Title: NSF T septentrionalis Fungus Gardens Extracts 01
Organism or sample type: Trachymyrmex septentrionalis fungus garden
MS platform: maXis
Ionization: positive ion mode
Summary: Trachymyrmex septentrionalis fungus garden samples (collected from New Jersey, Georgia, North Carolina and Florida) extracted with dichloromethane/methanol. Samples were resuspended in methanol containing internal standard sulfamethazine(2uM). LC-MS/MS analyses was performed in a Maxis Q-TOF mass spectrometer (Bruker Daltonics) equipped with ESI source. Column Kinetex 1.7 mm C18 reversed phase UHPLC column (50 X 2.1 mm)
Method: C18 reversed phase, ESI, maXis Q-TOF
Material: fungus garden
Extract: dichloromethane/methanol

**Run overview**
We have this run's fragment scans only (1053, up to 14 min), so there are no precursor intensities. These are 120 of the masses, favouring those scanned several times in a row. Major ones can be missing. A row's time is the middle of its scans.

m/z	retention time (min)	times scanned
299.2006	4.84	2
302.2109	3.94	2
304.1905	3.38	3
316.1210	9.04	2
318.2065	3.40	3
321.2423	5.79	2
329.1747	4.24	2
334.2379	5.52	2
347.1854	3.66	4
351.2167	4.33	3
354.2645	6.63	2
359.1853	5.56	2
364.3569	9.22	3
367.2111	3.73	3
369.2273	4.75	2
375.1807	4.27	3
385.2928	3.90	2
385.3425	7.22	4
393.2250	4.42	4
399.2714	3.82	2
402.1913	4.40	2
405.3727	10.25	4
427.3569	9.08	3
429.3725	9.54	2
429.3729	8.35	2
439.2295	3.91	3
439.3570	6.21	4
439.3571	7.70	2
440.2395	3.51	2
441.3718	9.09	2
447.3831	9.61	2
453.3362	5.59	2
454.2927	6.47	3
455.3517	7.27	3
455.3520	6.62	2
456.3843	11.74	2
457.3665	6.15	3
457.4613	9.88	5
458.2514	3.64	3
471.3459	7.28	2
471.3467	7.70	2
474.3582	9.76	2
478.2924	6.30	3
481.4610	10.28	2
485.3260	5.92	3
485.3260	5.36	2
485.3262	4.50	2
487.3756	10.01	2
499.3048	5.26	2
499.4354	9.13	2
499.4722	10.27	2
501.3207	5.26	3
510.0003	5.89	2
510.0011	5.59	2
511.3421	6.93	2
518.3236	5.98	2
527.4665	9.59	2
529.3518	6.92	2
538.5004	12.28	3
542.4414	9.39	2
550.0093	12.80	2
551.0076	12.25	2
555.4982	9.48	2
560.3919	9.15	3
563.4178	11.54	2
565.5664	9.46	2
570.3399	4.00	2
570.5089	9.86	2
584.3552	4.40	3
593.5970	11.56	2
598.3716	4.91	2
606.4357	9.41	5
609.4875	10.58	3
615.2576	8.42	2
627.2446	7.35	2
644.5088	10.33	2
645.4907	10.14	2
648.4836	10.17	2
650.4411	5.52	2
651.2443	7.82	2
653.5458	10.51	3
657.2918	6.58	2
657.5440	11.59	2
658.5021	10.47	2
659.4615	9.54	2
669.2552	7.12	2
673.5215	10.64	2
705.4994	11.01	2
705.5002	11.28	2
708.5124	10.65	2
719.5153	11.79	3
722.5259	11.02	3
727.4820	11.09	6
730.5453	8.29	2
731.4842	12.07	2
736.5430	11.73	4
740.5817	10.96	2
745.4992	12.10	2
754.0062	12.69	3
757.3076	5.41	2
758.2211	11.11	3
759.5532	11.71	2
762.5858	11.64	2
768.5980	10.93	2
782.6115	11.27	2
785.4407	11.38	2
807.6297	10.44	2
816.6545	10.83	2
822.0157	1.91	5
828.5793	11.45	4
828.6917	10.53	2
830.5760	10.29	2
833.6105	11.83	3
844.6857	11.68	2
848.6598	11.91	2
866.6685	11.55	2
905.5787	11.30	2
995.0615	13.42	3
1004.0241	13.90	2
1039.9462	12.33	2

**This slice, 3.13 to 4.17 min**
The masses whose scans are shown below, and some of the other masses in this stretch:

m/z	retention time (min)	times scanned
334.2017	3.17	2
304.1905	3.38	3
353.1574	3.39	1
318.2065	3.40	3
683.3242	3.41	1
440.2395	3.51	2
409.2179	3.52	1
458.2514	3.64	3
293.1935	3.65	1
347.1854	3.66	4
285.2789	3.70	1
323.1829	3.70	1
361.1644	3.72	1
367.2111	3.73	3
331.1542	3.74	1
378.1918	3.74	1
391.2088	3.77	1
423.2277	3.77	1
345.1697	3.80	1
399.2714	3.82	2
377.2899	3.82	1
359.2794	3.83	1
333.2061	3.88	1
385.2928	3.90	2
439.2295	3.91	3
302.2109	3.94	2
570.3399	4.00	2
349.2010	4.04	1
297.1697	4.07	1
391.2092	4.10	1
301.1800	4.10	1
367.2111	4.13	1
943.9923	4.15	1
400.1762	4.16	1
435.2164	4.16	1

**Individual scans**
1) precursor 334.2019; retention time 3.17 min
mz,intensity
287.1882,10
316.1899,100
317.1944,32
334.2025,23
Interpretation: Ion C19H28NO4+, likely [M+H]+ of C19H27NO4; structure open. This scan alone may not settle the call.
Chance of each structure for C19H27NO4 [M+H]+: Drotebanol, COc1ccc2c(c1OC)C13CCN(C)C(C2)C1(O)CCC(O)C3 0.37; something else 0.63
Annotated peaks: m/z 334.2025 precursor; m/z 316.1899 C19H26NO3+

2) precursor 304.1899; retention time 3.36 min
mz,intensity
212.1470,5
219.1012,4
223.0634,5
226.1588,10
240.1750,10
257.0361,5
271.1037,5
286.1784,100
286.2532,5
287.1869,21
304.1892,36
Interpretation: Best ion formula, uncertain: C18H26NO3+.

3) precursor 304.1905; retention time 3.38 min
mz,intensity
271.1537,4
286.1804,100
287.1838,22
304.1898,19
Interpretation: Best ion formula, uncertain: C18H26NO3+. This scan alone may not settle the call.
Annotated peaks: m/z 304.1898 precursor; m/z 286.1804 C18H24NO2+

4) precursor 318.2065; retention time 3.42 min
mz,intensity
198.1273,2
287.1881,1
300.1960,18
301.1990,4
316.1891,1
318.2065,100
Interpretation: Composition C19H28NO3+; not identified further. This scan alone may not settle the call.
Annotated peaks: m/z 318.2065 precursor; m/z 300.1960 C19H26NO2+; m/z 198.1273 C14H16N+

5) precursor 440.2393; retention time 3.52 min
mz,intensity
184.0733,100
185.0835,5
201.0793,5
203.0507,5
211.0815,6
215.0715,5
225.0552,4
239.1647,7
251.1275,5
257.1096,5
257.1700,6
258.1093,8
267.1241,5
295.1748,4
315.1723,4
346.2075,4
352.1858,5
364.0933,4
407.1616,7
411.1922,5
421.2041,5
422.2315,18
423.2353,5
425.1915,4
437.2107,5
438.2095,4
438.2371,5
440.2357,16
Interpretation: Best ion formula, uncertain: C19H39NO8P+.
Chance of each structure: CCCCCC(=O)OC(COC(=O)CCCC)COP(=O)(O)OCC[N+](C)(C)C as [M]+ 0.06; CCCCCC(=O)OC(COC(=O)CCCC)COP(=O)([O-])OCC[N+](C)(C)C as [M+H]+ (in silico) 0.05; CCCCCC(=O)OCC(COP(=O)([O-])OCC[N+](C)(C)C)OC(=O)CCCC as [M+H]+ (in silico) 0.03; something else 0.86
Annotated peaks: m/z 440.2357 precursor; m/z 422.2315 C19H37NO7P+; m/z 315.1723 C16H28O4P+; m/z 258.1093 C8H21NO6P+; m/z 239.1647 C14H23O3+; m/z 184.0733 C5H15NO4P+

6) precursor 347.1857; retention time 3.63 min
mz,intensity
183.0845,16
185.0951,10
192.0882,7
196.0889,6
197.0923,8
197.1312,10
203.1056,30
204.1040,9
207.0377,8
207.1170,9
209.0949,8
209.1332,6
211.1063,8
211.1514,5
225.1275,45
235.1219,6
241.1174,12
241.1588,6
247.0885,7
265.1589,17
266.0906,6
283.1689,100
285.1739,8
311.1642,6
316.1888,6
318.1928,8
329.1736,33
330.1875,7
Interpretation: Ion C20H27O5+, likely [M+H]+ of C20H26O5; structure open.
Annotated peaks: m/z 329.1736 C20H25O4+; m/z 311.1642 C20H23O3+; m/z 283.1689 C19H23O2+; m/z 265.1589 C19H21O+; m/z 241.1588 C17H21O+; m/z 225.1275 C16H17O+; m/z 209.1332 C16H17+; m/z 203.1056 C13H15O2+; m/z 185.0951 C13H13O+

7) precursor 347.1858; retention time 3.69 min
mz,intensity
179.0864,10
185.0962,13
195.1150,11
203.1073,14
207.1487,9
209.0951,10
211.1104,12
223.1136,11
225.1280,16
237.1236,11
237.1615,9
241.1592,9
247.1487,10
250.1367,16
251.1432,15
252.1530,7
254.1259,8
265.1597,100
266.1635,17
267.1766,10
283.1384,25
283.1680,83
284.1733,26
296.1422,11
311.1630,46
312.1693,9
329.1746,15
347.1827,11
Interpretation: Ion C20H27O5+, likely [M+H]+ of C20H26O5; structure open.
Annotated peaks: m/z 347.1827 precursor; m/z 329.1746 C20H25O4+; m/z 311.1630 C20H23O3+; m/z 283.1680 C19H23O2+; m/z 265.1597 C19H21O+; m/z 251.1432 C18H19O+; m/z 247.1487 C19H19+; m/z 241.1592 C17H21O+; m/z 225.1280 C16H17O+; m/z 203.1073 C13H15O2+; m/z 185.0962 C13H13O+

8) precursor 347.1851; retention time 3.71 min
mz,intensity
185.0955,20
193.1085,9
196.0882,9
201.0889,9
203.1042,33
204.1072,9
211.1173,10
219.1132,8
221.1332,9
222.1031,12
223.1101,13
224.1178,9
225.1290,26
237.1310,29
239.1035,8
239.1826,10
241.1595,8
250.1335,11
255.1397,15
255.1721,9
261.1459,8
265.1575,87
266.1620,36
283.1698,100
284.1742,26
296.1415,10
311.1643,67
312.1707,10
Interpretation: Ion C20H27O5+, likely [M+H]+ of C20H26O5; structure open. Likely class: Prenol lipids.
Annotated peaks: m/z 311.1643 C20H23O3+; m/z 296.1415 C19H20O3+•; m/z 283.1698 C19H23O2+; m/z 265.1575 C19H21O+; m/z 241.1595 C17H21O+; m/z 221.1332 C17H17+; m/z 185.0955 C13H13O+

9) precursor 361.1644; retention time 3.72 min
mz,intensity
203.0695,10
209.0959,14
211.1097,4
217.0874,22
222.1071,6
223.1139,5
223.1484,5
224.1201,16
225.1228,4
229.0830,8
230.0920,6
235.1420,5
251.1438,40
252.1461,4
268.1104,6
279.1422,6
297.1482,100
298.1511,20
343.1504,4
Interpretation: Ion C20H25O6+, likely [M+H]+ of C20H24O6; structure open.
Annotated peaks: m/z 297.1482 C19H21O3+; m/z 251.1438 C18H19O+; m/z 224.1201 C16H16O+•; m/z 223.1484 C17H19+; m/z 209.0959 C15H13O+; m/z 203.0695 C12H11O3+

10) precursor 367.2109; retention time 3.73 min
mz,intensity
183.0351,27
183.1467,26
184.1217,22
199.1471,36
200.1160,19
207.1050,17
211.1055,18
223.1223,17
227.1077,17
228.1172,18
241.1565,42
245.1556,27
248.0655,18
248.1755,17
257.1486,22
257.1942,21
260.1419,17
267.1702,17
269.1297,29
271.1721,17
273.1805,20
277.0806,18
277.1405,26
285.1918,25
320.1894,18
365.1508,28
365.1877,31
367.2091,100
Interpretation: Best ion formula, uncertain: C20H31O6+. This scan alone may not settle the call. Much of the strong signal is not assigned to this ion.

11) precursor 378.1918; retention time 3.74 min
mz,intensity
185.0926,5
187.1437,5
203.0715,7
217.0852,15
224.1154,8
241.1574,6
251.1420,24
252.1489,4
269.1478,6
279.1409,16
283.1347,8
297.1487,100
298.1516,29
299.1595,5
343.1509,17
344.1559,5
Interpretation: Comes out with scan 9, and together they fit one molecule, C20H24O6, as [M+H]+ there and [M+NH4]+ here. So this ion is probably C20H28NO6+.
Annotated peaks: m/z 297.1487 C19H21O3+; m/z 251.1420 C18H19O+; m/z 241.1574 C17H21O+; m/z 217.0852 C13H13O3+

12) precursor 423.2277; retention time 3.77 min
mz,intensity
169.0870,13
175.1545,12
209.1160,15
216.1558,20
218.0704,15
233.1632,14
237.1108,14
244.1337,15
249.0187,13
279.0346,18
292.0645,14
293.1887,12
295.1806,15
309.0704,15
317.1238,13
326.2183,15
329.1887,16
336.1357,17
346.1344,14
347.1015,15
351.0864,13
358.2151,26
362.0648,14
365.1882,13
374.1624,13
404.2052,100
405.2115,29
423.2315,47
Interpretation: Best ion formula, uncertain: C25H31N2O4+.

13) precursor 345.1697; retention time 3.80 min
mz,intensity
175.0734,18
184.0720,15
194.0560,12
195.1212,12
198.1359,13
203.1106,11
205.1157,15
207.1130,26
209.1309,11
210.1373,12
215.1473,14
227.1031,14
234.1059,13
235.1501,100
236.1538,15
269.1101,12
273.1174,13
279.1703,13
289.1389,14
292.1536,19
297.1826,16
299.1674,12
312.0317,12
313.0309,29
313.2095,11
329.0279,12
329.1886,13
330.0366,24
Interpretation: Best ion formula, uncertain: C20H25O5+. Much of the strong signal is not assigned to this ion.

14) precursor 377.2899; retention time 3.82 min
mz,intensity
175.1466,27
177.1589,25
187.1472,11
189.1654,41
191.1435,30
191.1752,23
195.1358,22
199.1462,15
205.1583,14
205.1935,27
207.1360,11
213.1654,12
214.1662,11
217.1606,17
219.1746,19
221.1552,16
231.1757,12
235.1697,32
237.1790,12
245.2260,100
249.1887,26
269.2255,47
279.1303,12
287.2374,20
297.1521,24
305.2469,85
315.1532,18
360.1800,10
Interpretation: Ranked ion formulas (unconfirmed): C20H41O6+ 0.10.

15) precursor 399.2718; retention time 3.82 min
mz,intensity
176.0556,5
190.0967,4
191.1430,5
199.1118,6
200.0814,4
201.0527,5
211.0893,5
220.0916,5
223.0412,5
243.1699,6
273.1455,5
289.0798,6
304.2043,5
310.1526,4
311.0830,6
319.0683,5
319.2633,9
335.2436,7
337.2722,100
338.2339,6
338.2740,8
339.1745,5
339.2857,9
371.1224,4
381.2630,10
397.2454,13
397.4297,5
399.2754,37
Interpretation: Best ion formula, uncertain: C20H40NaO6+.
Annotated peaks: m/z 399.2754 precursor; m/z 337.2722 C19H38NaO3+; m/z 335.2436 C17H35O6+; m/z 191.1430 C13H19O+

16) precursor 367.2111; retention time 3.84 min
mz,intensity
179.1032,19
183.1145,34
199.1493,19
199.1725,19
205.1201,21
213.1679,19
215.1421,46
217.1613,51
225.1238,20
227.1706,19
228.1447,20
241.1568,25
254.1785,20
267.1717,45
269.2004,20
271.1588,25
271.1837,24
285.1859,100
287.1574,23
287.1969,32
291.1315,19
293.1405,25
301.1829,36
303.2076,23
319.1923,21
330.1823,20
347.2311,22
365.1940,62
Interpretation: Best ion formula, uncertain: C20H31O6+. Much of the strong signal is not assigned to this ion.

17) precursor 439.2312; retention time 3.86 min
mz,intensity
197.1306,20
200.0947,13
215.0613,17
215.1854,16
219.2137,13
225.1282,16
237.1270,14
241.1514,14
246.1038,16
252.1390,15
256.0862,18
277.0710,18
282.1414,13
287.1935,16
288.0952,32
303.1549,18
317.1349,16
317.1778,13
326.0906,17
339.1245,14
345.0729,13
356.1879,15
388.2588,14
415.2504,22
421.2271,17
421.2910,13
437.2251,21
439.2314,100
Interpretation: Best ion formula, uncertain: C21H36NaO8+. This scan alone may not settle the call. Much of the strong signal is not assigned to this ion.

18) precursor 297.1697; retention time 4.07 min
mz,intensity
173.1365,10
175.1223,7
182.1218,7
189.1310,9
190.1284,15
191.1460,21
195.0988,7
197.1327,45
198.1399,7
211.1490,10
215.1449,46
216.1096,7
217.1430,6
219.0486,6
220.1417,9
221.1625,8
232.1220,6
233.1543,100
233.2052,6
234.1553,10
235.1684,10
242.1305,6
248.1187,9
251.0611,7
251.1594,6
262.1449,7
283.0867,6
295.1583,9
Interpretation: Composition C16H25O5+; not identified further.
Annotated peaks: m/z 235.1684 C15H23O2+; m/z 233.1543 C15H21O2+; m/z 217.1430 C11H21O4+; m/z 197.1327 C15H17+

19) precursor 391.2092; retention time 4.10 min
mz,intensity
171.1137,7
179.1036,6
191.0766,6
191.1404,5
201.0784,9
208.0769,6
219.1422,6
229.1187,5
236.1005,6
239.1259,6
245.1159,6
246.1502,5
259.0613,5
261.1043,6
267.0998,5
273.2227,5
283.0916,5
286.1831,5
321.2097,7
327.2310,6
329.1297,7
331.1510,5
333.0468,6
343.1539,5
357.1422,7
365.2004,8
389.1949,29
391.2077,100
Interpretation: Best ion formula, uncertain: C20H32NaO6+.

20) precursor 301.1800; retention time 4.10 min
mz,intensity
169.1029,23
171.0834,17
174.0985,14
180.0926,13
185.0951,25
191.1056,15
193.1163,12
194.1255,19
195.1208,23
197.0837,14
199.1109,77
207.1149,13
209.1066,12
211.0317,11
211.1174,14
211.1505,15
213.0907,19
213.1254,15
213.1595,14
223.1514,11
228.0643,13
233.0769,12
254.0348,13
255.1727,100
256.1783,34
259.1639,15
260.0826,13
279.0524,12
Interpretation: Composition C19H25O3+; not identified further. Much of the strong signal is not assigned to this ion.

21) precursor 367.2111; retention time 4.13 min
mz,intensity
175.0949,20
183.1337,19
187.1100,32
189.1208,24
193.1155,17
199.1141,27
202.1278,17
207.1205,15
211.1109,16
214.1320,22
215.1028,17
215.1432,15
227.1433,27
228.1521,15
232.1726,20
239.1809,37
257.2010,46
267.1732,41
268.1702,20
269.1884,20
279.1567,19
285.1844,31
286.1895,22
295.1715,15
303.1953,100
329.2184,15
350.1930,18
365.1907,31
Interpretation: Ion C20H31O6+, likely [M+H]+ of C20H30O6; structure open. Much of the strong signal is not assigned to this ion.

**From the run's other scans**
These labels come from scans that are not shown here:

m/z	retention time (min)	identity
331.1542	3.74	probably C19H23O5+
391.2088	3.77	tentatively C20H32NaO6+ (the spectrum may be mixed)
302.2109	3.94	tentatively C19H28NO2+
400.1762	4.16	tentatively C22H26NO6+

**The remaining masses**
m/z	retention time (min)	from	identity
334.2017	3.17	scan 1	probably C19H27NO4 [M+H]+
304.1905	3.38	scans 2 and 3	tentatively C18H26NO3+
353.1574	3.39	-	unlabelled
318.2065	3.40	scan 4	probably C19H28NO3+
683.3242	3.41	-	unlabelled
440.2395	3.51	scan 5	tentatively C19H39NO8P+
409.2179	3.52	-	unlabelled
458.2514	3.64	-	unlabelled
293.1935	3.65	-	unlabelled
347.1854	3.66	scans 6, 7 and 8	probably C20H26O5 [M+H]+
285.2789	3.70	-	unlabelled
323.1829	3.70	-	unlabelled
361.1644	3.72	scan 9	probably C20H24O6 [M+H]+
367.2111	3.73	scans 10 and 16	tentatively C20H31O6+ (the spectrum may be mixed)
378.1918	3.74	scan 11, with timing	probably [M+NH4]+ of the molecule that gives 361.1644 (C20H24O6)
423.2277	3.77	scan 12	tentatively C25H31N2O4+
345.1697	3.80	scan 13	tentatively C20H25O5+ (the spectrum may be mixed)
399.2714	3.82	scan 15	tentatively C20H40NaO6+
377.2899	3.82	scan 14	unlabelled
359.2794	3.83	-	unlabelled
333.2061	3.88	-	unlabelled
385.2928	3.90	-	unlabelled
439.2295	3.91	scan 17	tentatively C21H36NaO8+ (the spectrum may be mixed)
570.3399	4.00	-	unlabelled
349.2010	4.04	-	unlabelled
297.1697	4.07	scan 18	C16H25O5+
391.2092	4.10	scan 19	tentatively C20H32NaO6+
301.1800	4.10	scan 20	probably C19H25O3+ (the spectrum may be mixed)
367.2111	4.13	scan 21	probably C20H30O6 [M+H]+ (the spectrum may be mixed)
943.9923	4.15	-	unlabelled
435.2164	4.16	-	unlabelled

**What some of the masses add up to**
- At 3.72 min, 2 masses probably come from one molecule, C20H24O6: 361.1644 [M+H]+ and 378.1918 [M+NH4]+.